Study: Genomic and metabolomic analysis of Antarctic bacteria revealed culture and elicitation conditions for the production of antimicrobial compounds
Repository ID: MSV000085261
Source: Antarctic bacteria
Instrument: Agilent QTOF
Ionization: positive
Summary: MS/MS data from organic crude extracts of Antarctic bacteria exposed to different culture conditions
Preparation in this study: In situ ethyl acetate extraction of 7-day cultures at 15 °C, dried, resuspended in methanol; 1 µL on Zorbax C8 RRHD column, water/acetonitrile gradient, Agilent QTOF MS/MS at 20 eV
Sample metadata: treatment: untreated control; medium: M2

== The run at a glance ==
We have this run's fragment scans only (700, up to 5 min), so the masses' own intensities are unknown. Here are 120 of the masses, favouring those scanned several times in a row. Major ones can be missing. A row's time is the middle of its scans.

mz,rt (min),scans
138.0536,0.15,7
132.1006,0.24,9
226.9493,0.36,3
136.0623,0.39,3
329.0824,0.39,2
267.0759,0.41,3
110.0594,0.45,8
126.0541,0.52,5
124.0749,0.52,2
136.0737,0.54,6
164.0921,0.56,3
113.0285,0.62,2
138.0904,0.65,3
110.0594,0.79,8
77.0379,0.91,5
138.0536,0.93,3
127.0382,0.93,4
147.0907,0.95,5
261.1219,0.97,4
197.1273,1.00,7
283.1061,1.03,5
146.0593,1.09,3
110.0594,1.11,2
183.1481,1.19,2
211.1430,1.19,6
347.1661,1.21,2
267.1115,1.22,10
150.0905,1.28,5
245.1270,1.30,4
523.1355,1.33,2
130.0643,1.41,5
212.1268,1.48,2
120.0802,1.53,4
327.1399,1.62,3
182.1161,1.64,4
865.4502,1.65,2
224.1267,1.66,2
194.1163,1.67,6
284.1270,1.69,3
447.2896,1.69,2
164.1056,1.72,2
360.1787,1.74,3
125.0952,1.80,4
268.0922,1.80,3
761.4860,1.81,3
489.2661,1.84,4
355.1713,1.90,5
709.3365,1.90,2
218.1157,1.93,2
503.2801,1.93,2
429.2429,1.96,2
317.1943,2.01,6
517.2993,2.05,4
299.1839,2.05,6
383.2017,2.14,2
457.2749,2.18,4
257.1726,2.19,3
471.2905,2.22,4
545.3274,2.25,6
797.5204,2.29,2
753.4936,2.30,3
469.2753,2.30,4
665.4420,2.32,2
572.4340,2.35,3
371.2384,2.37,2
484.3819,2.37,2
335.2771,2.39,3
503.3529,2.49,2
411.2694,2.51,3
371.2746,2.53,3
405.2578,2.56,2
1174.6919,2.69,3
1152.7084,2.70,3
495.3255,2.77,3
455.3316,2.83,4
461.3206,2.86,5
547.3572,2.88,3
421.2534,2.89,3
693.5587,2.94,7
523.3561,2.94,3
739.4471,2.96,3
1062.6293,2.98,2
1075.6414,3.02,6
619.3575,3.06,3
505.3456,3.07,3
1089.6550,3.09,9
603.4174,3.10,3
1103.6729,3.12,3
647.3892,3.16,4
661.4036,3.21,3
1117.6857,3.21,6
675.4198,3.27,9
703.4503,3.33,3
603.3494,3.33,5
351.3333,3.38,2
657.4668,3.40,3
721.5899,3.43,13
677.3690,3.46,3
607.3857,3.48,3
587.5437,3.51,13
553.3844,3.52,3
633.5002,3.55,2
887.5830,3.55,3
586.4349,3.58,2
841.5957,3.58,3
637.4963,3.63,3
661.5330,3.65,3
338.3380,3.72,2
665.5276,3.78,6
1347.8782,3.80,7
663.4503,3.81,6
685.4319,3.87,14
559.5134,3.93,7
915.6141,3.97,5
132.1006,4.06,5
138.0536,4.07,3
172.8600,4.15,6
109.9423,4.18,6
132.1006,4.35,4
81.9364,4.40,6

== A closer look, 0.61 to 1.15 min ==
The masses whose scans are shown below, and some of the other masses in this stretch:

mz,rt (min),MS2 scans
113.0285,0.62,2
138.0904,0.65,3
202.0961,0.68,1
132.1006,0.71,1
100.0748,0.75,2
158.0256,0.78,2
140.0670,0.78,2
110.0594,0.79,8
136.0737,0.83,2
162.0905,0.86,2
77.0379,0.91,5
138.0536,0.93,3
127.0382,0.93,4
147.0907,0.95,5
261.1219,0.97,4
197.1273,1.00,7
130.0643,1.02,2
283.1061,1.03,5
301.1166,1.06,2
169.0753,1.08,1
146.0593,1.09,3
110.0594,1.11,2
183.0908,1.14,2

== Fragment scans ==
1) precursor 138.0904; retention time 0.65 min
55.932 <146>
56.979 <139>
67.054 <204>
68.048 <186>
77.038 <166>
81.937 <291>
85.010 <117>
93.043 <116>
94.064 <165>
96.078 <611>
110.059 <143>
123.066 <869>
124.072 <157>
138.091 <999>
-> C8H12NO+; most likely C8H11NO as [M+H]+. No structure assigned. Much of the strong signal is not assigned to this ion.

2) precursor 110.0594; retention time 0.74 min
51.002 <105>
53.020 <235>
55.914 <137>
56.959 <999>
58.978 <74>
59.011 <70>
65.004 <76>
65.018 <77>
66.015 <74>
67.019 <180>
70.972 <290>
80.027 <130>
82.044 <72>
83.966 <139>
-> Tentative composition C6H8NO+. Much of the strong signal is not assigned to this ion.

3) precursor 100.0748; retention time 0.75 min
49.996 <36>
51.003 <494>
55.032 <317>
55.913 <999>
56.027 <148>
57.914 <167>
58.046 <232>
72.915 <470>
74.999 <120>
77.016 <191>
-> Ion formula C5H10NO+; adduct and structure open. This scan alone may not settle the call. Much of the strong signal is not assigned to this ion.

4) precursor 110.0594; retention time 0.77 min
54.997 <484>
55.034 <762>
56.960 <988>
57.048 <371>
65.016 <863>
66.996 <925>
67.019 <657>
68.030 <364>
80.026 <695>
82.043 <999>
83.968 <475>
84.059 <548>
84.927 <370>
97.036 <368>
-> Tentative composition C6H8NO+. Much of the strong signal is not assigned to this ion.

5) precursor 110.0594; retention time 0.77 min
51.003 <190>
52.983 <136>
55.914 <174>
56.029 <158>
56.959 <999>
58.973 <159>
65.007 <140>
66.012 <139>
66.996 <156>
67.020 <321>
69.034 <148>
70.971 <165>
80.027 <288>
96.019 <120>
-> Tentative composition C6H8NO+. Much of the strong signal is not assigned to this ion.

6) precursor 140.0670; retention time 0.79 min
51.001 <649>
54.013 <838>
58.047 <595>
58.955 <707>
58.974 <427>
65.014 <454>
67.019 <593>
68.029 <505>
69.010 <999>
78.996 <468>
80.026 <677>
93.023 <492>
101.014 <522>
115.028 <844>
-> Tentative composition C5H11NNaO2+. This ion alone may not settle the call. Much of the strong signal is not assigned to this ion.

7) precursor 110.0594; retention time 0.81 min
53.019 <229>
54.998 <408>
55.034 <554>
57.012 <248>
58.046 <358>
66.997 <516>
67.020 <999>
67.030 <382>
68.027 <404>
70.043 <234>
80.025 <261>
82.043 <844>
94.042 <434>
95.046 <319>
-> Tentative composition C6H8NO+. Much of the strong signal is not assigned to this ion.

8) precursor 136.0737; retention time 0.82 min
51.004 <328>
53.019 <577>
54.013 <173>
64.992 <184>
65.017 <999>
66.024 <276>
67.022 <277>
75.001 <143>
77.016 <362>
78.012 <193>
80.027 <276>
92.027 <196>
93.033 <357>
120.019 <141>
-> Tentative composition C8H10NO+. This scan alone may not settle the call. Much of the strong signal is not assigned to this ion.

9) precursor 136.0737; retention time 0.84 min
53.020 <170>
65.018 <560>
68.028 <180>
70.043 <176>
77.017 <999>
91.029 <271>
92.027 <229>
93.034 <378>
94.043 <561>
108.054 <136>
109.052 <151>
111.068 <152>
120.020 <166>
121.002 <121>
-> Tentative composition C8H10NO+. This scan alone may not settle the call. Much of the strong signal is not assigned to this ion.

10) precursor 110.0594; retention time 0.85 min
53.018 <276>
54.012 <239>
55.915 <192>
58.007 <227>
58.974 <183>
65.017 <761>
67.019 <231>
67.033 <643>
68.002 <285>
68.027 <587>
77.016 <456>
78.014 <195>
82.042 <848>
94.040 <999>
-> Tentative composition C6H8NO+.

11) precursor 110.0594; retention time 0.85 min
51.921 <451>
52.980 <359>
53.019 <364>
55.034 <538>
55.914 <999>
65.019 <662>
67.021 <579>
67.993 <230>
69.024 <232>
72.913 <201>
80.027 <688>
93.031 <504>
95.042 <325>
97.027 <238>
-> Tentative composition C6H8NO+. Much of the strong signal is not assigned to this ion.

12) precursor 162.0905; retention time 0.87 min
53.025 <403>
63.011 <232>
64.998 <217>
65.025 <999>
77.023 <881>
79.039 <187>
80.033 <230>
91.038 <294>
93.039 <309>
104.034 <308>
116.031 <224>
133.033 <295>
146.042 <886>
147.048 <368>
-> Tentative composition C10H12NO+. Much of the strong signal is not assigned to this ion.

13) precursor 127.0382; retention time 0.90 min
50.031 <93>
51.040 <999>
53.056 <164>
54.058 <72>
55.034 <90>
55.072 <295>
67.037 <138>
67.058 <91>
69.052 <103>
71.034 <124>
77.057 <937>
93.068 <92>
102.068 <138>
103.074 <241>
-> Ion formula C6H7O3+; adduct and structure open. This scan alone may not settle the call. Much of the strong signal is not assigned to this ion.

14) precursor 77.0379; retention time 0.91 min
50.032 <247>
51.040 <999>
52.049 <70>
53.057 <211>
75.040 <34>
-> Tentative composition C6H5+. This ion alone may not settle the call. Much of the strong signal is not assigned to this ion.

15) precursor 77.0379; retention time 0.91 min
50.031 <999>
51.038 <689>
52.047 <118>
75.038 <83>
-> Tentative composition C6H5+. This ion alone may not settle the call. Much of the strong signal is not assigned to this ion.

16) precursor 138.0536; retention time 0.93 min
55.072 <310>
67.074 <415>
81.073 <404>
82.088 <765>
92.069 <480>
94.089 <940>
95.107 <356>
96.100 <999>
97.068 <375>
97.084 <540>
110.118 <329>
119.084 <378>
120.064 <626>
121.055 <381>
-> Tentative composition C7H8NO2+. This scan alone may not settle the call.

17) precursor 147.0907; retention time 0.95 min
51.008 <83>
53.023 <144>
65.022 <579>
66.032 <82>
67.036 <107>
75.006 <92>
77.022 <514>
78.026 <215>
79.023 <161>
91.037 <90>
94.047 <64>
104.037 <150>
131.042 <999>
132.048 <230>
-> Tentative composition C9H11N2+. This scan alone may not settle the call. Much of the strong signal is not assigned to this ion.

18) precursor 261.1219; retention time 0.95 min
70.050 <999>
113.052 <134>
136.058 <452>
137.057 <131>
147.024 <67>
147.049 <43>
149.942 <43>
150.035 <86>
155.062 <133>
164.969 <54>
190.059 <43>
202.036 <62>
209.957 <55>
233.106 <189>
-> Ion formula C14H17N2O3+; adduct and structure open. This scan alone may not settle the call.

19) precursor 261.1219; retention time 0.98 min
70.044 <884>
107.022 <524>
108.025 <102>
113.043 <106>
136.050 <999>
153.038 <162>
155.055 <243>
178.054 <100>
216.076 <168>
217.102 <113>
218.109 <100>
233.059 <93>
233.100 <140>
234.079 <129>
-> Ion formula C14H17N2O3+; adduct and structure open. This scan alone may not settle the call.

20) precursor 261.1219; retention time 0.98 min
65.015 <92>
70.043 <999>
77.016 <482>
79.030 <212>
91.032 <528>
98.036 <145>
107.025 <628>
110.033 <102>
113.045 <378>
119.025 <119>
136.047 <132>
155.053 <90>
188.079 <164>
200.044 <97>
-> Ion formula C14H17N2O3+; adduct and structure open. This scan alone may not settle the call. Much of the strong signal is not assigned to this ion.

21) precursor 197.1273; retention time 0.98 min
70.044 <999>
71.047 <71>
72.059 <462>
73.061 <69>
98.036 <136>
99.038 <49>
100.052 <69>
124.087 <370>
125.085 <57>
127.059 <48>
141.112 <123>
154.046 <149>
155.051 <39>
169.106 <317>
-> Ion formula C10H17N2O2+; adduct and structure open. Much of the strong signal is not assigned to this ion.

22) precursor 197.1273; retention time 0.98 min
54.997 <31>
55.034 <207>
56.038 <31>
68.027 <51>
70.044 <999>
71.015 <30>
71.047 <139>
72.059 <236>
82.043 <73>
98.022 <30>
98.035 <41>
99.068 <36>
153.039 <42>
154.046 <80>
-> Ion formula C10H17N2O2+; adduct and structure open. This scan alone may not settle the call. Much of the strong signal is not assigned to this ion.

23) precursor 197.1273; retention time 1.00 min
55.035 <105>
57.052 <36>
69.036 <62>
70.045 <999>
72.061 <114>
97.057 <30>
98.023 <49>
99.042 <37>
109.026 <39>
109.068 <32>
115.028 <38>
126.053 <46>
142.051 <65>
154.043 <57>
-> Ion formula C10H17N2O2+; adduct and structure open. This scan alone may not settle the call. Much of the strong signal is not assigned to this ion.

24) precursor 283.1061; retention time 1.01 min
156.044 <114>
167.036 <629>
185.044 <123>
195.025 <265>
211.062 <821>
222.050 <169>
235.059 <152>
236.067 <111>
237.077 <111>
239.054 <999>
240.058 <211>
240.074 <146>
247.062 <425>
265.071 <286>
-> C16H15N2O3+; most likely C16H14N2O3 as [M+H]+. No structure assigned. This scan alone may not settle the call. (p = 0.75).
Peak formulas, by exact mass:
156.044: C10H6NO+

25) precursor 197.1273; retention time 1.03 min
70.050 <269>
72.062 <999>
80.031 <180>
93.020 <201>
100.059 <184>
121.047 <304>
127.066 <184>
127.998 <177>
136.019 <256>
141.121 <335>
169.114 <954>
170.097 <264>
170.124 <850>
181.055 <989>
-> Ion formula C10H17N2O2+; adduct and structure open. This scan alone may not settle the call.

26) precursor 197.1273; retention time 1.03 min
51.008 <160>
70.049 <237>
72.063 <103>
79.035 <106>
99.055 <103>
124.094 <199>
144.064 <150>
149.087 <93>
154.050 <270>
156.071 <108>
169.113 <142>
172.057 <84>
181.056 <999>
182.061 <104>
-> Ion formula C10H17N2O2+; adduct and structure open. This scan alone may not settle the call. Much of the strong signal is not assigned to this ion.

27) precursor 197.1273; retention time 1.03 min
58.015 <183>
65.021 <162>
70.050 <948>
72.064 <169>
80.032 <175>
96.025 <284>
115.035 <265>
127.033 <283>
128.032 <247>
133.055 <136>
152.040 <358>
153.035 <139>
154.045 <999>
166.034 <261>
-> Ion formula C10H17N2O2+; adduct and structure open. This scan alone may not settle the call. Much of the strong signal is not assigned to this ion.

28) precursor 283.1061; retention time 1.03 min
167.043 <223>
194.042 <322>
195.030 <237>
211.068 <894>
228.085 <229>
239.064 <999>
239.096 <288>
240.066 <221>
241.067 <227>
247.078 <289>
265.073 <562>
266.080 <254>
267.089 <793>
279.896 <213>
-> Ion formula C16H15N2O3+; adduct and structure open. This scan alone may not settle the call.

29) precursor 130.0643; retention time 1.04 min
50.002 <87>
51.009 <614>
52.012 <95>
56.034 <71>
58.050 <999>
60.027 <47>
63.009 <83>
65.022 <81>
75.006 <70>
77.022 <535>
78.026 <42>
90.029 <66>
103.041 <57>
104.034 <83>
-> Ion formula C9H8N+; adduct and structure open. This scan alone may not settle the call. Much of the strong signal is not assigned to this ion.

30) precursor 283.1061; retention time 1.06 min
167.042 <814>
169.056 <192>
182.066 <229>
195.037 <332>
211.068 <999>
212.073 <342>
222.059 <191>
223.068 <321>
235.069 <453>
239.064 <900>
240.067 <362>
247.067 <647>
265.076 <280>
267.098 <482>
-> Ion formula C16H15N2O3+; adduct and structure open. This scan alone may not settle the call. Much of the strong signal is not assigned to this ion.

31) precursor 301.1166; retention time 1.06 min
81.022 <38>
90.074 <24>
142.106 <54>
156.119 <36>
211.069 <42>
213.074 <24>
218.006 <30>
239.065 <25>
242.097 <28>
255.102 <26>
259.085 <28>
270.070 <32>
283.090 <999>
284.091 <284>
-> Ion formula C16H17N2O4+; adduct and structure open. This scan alone may not settle the call.

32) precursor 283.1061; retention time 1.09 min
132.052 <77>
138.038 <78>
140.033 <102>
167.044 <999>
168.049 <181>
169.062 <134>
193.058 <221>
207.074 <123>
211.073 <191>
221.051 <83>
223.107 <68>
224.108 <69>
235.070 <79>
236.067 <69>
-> C16H15N2O3+; most likely C16H14N2O3 as [M+H]+. No structure assigned. This scan alone may not settle the call. (p = 0.74).
Peak formulas, by exact mass:
140.033: C6H6NO3+
167.044: C7H7N2O3+
169.062: C7H9N2O3+
193.058: C9H9N2O3+
207.074: C10H11N2O3+
211.073: C14H11O2+
224.108: C15H14NO+

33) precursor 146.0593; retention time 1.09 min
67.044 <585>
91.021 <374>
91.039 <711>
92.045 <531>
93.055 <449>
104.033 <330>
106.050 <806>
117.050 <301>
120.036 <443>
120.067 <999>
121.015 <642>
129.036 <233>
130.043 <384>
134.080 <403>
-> Tentative composition C9H8NO+. This scan alone may not settle the call.

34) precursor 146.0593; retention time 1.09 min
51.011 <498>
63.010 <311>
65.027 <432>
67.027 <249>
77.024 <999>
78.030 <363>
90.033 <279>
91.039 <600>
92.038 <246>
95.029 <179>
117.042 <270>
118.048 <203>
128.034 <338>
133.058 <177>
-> Tentative composition C9H8NO+. Much of the strong signal is not assigned to this ion.

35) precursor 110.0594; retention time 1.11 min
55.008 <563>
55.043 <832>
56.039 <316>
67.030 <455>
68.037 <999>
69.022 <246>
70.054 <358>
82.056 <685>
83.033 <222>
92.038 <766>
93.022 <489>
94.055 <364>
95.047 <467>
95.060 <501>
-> Ion formula C6H8NO+; adduct and structure open.

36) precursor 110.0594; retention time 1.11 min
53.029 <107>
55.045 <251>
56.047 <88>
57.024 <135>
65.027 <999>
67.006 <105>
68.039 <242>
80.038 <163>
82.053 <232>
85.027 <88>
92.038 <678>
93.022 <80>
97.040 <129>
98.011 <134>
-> Tentative composition C6H8NO+. Much of the strong signal is not assigned to this ion.

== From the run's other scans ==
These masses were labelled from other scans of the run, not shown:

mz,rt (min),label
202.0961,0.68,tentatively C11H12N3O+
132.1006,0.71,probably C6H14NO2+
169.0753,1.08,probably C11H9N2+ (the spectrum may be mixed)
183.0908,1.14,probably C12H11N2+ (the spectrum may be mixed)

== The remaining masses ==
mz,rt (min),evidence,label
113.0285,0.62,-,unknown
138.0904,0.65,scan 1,probably C8H11NO [M+H]+ (the spectrum may be mixed)
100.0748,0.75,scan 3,probably C5H10NO+ (the spectrum may be mixed)
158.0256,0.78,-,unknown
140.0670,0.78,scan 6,tentatively C5H11NNaO2+ (the spectrum may be mixed)
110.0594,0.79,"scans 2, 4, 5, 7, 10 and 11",tentatively C6H8NO+ (the spectrum may be mixed)
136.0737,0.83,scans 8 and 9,tentatively C8H10NO+ (the spectrum may be mixed)
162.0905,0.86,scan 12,tentatively C10H12NO+ (the spectrum may be mixed)
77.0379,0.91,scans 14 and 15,tentatively C6H5+ (the spectrum may be mixed)
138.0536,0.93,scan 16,tentatively C7H8NO2+
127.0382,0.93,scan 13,probably C6H7O3+ (the spectrum may be mixed)
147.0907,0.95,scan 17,tentatively C9H11N2+ (the spectrum may be mixed)
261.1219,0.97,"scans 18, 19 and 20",probably C14H17N2O3+
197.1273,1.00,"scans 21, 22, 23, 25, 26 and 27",probably C10H17N2O2+ (the spectrum may be mixed)
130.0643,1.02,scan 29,probably C9H8N+ (the spectrum may be mixed)
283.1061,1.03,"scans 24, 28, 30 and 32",probably C16H14N2O3 [M+H]+
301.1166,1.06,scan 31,probably C16H17N2O4+
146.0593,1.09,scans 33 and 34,tentatively C9H8NO+
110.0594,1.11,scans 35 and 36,probably C6H8NO+